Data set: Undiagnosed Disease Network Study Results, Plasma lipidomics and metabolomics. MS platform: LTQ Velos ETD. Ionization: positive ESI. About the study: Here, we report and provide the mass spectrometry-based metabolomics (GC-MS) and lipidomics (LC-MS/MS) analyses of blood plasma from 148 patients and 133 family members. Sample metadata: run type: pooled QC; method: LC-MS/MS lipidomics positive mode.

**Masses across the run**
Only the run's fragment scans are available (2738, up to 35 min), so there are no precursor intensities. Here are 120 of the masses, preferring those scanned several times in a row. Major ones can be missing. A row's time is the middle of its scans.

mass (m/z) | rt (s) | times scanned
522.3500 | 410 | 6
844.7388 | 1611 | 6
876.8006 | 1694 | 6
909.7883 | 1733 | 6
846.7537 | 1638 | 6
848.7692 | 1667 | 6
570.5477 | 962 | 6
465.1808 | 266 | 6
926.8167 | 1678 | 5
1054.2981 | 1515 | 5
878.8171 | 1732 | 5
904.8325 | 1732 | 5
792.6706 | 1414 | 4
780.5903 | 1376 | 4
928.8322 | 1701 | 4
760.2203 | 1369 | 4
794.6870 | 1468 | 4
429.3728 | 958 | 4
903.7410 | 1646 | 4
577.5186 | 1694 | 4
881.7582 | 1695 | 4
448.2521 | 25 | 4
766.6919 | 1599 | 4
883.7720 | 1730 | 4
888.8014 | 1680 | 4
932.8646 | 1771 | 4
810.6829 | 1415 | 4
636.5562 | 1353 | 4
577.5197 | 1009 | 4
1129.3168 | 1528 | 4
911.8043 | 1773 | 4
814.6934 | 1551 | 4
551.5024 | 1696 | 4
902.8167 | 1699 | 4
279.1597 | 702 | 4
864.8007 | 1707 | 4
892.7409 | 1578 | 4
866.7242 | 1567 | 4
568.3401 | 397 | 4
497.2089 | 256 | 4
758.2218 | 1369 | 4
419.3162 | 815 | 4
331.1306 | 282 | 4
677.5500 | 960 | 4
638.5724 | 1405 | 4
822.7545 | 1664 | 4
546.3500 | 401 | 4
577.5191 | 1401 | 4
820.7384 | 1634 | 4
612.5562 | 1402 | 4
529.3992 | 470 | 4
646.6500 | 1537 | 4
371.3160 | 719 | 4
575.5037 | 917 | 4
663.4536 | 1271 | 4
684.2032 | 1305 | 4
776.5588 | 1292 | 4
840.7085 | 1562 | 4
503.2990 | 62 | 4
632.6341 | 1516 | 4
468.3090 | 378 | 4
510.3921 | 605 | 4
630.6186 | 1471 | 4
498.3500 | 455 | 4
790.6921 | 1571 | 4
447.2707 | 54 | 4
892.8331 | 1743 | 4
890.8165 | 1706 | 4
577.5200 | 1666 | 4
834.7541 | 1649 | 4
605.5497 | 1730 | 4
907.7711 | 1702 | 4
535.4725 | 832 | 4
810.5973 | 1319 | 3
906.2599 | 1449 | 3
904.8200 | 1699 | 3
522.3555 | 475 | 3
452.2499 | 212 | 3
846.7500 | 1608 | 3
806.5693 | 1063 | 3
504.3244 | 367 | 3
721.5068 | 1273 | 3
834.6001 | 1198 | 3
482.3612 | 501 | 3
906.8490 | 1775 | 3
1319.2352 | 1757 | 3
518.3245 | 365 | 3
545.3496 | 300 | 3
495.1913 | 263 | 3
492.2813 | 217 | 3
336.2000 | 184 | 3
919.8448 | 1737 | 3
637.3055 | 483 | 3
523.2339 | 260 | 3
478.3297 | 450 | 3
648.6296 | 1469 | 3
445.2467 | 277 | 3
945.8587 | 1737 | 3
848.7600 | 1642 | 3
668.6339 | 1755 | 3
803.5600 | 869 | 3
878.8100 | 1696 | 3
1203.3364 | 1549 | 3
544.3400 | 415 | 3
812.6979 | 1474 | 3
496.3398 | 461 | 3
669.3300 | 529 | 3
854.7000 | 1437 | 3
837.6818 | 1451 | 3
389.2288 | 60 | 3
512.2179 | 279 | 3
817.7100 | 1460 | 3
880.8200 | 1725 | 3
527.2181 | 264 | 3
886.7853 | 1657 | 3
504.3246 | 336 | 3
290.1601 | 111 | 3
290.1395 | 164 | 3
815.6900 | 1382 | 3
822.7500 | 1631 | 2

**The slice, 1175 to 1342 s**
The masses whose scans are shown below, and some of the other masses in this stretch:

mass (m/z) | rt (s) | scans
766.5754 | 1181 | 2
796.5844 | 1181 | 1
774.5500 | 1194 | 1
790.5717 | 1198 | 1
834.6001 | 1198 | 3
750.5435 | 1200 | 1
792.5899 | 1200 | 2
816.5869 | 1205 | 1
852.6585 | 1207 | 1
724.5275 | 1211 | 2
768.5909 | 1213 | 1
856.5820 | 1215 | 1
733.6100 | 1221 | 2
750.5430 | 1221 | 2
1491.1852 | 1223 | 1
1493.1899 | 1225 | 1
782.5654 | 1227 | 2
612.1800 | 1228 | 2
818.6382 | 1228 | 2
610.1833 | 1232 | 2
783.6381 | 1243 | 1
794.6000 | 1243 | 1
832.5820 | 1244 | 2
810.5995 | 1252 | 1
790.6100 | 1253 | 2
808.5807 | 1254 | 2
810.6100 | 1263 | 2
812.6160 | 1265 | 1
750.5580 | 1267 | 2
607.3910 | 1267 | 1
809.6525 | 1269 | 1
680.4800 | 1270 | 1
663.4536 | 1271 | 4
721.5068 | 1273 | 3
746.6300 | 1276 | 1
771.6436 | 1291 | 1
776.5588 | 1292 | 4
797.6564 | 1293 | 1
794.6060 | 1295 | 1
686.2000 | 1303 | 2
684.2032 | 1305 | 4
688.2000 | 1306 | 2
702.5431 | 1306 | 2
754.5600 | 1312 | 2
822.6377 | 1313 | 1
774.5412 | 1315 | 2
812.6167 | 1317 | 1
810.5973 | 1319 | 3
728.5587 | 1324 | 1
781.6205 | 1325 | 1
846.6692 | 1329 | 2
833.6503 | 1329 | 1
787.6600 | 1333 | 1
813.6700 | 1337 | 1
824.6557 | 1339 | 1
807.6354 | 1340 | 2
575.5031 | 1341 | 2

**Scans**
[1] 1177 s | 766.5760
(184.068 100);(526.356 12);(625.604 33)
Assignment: Tentative composition C44H81NO7P+. Some main peaks are unassigned, so the spectrum may be mixed.

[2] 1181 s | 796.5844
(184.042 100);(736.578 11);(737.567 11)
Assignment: Tentative composition C45H83NO8P+. This scan alone may not settle the call. Some main peaks are unassigned, so the spectrum may be mixed.

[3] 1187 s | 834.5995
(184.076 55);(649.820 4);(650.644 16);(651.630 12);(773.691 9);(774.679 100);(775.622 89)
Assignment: Tentative composition C48H85NO8P+. This scan alone may not settle the call. Some main peaks are unassigned, so the spectrum may be mixed.

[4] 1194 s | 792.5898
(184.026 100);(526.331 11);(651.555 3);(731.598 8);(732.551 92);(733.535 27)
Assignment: Tentative composition C46H83NO7P+.

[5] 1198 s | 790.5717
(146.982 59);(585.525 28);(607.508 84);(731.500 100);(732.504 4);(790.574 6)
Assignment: Ion C44H82NNaO7P+, likely [M+Na]+ of C44H82NO7P; structure open. Confidence 0.75.
Assigned peaks:
- 146.982 C2H5NaO4P+
- 731.500 C41H73NaO7P+ (loss of C3H9N)
- 790.574 C44H82NNaO7P+ precursor

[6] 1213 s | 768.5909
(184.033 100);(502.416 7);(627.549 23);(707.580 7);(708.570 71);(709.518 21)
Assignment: Tentative composition C44H83NO7P+. Confidence 0.64.
Assigned peaks:
- 627.549 C38H76O4P+
- 708.570 C42H79NO5P+ (loss of C2H4O2)
- 709.518 C41H74O7P+ (loss of C3H9N)

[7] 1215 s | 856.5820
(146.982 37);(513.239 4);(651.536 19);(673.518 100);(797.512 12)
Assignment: Tentatively the lipid PC 40:6 (C48H84NO8P, [M+Na]+). Confidence 0.61.
Assigned peaks:
- 146.982 C2H5NaO4P+
- 513.239 C27H39NaO6P+
- 797.512 C45H75NaO8P+ (loss of C3H9N)

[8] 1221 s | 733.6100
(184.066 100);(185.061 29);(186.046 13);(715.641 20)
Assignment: Formula candidates: C42H86O7P+, score 0.35.

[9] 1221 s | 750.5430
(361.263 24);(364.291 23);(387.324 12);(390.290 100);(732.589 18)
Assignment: Tentative composition C43H77NO7P+. Confidence 0.81. Class: Glycerophospholipids. This scan alone may not settle the call.
Assigned peaks:
- 361.263 C22H35NO3+•

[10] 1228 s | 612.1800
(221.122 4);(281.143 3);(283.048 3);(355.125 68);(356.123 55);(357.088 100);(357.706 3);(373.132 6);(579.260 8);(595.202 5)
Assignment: Reads as siloxane background ion. This scan alone may not settle the call. Confidence 0.83.

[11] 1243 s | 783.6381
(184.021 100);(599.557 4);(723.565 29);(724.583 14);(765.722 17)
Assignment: The ion is C45H88N2O6P+. This scan alone may not settle the call. Some main peaks are unassigned, so the spectrum may be mixed.

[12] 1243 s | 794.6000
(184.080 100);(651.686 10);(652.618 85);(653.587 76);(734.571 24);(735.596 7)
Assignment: Tentative composition C46H85NO7P+.

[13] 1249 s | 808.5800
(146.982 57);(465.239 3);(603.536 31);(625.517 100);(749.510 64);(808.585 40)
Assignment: Tentative composition C44H84NNaO8P+. Confidence 0.64. Class: Glycerophospholipids.
Assigned peaks:
- 146.982 C2H5NaO4P+
- 749.510 C41H75NaO8P+ (loss of C3H9N)
- 808.585 C44H84NNaO8P+ precursor

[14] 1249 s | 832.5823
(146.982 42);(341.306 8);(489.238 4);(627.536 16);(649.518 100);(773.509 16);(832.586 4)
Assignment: Tentatively the lipid PC 38:4 (C46H84NO8P, [M+Na]+). Confidence 0.50.
Assigned peaks:
- 146.982 C2H5NaO4P+
- 341.306 C21H41O3+
- 489.238 C25H39NaO6P+
- 773.509 C43H75NaO8P+ (loss of C3H9N)
- 832.586 C46H84NNaO8P+ precursor

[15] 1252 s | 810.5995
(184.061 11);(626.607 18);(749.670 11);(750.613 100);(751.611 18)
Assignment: Probably PC 38:4, C46H84NO8P, as [M+H]+. Confidence 0.81.
Assigned peaks:
- 184.061 C8H10NO4+
- 626.607 C39H80NO4+

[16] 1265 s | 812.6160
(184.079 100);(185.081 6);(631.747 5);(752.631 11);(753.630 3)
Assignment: The ion is C46H87NO8P+. Some main peaks are unassigned, so the spectrum may be mixed.

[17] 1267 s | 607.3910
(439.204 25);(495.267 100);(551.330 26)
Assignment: Ion C38H56O4P+, likely [M+H]+ of C38H55O4P; structure open. Confidence 0.88. Class: Organic phosphoric acids and derivatives.
Candidates for C38H55O4P [M+H]+, with the chance of each:
- CC(C)(C)c1ccc(OP(=O)(Oc2ccc(C(C)(C)C)cc2C(C)(C)C)Oc2ccc(C(C)(C)C)cc2C(C)(C)C)cc1 (in silico), p=16%
- (2-tert-butylphenyl) bis(2,4-ditert-butylphenyl) phosphate, CC(C)(C)c1ccc(OP(=O)(Oc2ccccc2C(C)(C)C)Oc2ccc(C(C)(C)C)cc2C(C)(C)C)c(C(C)(C)C)c1, p=4%
- other, p=80%
Assigned peaks:
- 439.204 C26H32O4P+
- 495.267 C30H40O4P+
- 551.330 C34H48O4P+ (loss of C4H8)

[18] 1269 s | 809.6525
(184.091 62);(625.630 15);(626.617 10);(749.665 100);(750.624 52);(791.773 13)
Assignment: Tentative composition C47H90N2O6P+. This scan alone may not settle the call.

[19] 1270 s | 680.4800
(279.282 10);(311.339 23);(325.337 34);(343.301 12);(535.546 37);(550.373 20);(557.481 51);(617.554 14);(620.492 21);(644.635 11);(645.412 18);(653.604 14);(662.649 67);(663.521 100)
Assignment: Tentative composition C42H67NO4P+. This ion alone may not settle the call.

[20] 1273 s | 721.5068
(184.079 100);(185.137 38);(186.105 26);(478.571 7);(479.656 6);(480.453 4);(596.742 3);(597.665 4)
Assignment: Tentative composition C38H73O12+. This scan alone may not settle the call. Some main peaks are unassigned, so the spectrum may be mixed.

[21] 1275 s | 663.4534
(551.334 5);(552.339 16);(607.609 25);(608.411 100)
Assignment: The ion is C42H64O4P+. This scan alone may not settle the call.

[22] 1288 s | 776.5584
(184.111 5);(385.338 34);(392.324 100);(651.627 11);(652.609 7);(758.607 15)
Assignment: Tentative composition C45H79NO7P+. This scan alone may not settle the call.

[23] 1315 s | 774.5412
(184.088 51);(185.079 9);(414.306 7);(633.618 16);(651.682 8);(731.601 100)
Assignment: Tentative composition C43H78NNaO7P+. This scan alone may not settle the call. Some main peaks are unassigned, so the spectrum may be mixed.

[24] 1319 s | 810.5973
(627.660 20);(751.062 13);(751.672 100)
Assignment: The ion is C44H86NNaO8P+. This scan alone may not settle the call. Some main peaks are unassigned, so the spectrum may be mixed.

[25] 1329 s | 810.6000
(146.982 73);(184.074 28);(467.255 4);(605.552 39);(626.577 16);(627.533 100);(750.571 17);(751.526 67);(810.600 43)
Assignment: Tentative composition C44H86NNaO8P+. This scan alone may not settle the call. Confidence 0.85.
Assigned peaks:
- 146.982 C2H5NaO4P+
- 605.552 C39H73O4+
- 751.526 C41H77NaO8P+ (loss of C3H9N)
- 810.600 C44H86NNaO8P+ precursor

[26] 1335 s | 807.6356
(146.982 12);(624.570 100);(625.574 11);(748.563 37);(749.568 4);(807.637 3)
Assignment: Tentatively the lipid SM 40:2;O2 (C45H89N2O6P, [M+Na]+). Confidence 0.51.
Assigned peaks:
- 146.982 C2H5NaO4P+
- 748.563 C42H80NNaO6P+ (loss of C3H9N)
- 807.637 C45H89N2NaO6P+ precursor

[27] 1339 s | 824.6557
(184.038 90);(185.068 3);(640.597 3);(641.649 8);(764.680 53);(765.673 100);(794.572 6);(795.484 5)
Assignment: Tentative composition C48H91NO7P+. This scan alone may not settle the call.

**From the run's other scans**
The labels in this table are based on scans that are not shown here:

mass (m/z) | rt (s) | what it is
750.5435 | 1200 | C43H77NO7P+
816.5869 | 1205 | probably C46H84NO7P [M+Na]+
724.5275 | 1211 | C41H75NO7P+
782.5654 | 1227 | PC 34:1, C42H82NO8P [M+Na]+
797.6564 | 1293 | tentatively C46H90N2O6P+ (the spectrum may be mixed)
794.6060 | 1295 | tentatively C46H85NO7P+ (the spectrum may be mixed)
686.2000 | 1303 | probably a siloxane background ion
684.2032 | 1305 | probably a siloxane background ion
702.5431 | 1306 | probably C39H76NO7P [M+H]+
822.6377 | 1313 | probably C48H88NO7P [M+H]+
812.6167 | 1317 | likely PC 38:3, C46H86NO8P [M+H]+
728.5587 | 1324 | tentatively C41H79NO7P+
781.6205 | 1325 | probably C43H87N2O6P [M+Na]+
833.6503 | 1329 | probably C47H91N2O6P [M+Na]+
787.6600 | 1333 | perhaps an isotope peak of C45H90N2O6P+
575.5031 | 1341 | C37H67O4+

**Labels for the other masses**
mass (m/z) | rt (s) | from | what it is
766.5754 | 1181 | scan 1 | tentatively C44H81NO7P+ (the spectrum may be mixed)
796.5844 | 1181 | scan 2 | tentatively C45H83NO8P+ (the spectrum may be mixed)
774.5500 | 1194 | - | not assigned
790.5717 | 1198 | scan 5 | probably C44H82NO7P [M+Na]+
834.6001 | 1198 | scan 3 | tentatively C48H85NO8P+ (the spectrum may be mixed)
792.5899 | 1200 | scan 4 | tentatively C46H83NO7P+
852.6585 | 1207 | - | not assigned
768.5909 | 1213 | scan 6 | tentatively C44H83NO7P+
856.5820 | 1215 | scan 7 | tentatively PC 40:6, C48H84NO8P [M+Na]+
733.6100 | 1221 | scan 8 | not assigned
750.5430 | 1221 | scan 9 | tentatively C43H77NO7P+
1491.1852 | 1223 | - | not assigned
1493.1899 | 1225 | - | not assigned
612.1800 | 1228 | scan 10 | probably a siloxane background ion
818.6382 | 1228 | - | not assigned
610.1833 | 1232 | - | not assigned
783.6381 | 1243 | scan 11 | probably C45H88N2O6P+ (the spectrum may be mixed)
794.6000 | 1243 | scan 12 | tentatively C46H85NO7P+
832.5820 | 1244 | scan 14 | tentatively PC 38:4, C46H84NO8P [M+Na]+
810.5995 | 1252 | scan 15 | likely PC 38:4, C46H84NO8P [M+H]+
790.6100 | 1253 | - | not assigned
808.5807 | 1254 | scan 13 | tentatively C44H84NNaO8P+
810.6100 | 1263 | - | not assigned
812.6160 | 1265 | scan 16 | probably C46H87NO8P+ (the spectrum may be mixed)
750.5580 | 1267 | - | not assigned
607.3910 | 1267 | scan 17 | probably C38H55O4P [M+H]+
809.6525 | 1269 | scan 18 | tentatively C47H90N2O6P+
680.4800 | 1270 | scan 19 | tentatively C42H67NO4P+
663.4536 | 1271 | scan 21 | probably C42H64O4P+
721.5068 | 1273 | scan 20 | tentatively C38H73O12+ (the spectrum may be mixed)
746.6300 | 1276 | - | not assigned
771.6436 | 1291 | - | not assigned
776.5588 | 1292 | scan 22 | tentatively C45H79NO7P+
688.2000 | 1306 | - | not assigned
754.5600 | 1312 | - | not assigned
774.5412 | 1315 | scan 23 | tentatively C43H78NNaO7P+ (the spectrum may be mixed)
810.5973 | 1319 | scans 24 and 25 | probably C44H86NNaO8P+ (the spectrum may be mixed)
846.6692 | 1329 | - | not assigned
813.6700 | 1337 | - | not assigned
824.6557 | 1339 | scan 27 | tentatively C48H91NO7P+
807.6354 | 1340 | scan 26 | tentatively SM 40:2;O2, C45H89N2O6P [M+Na]+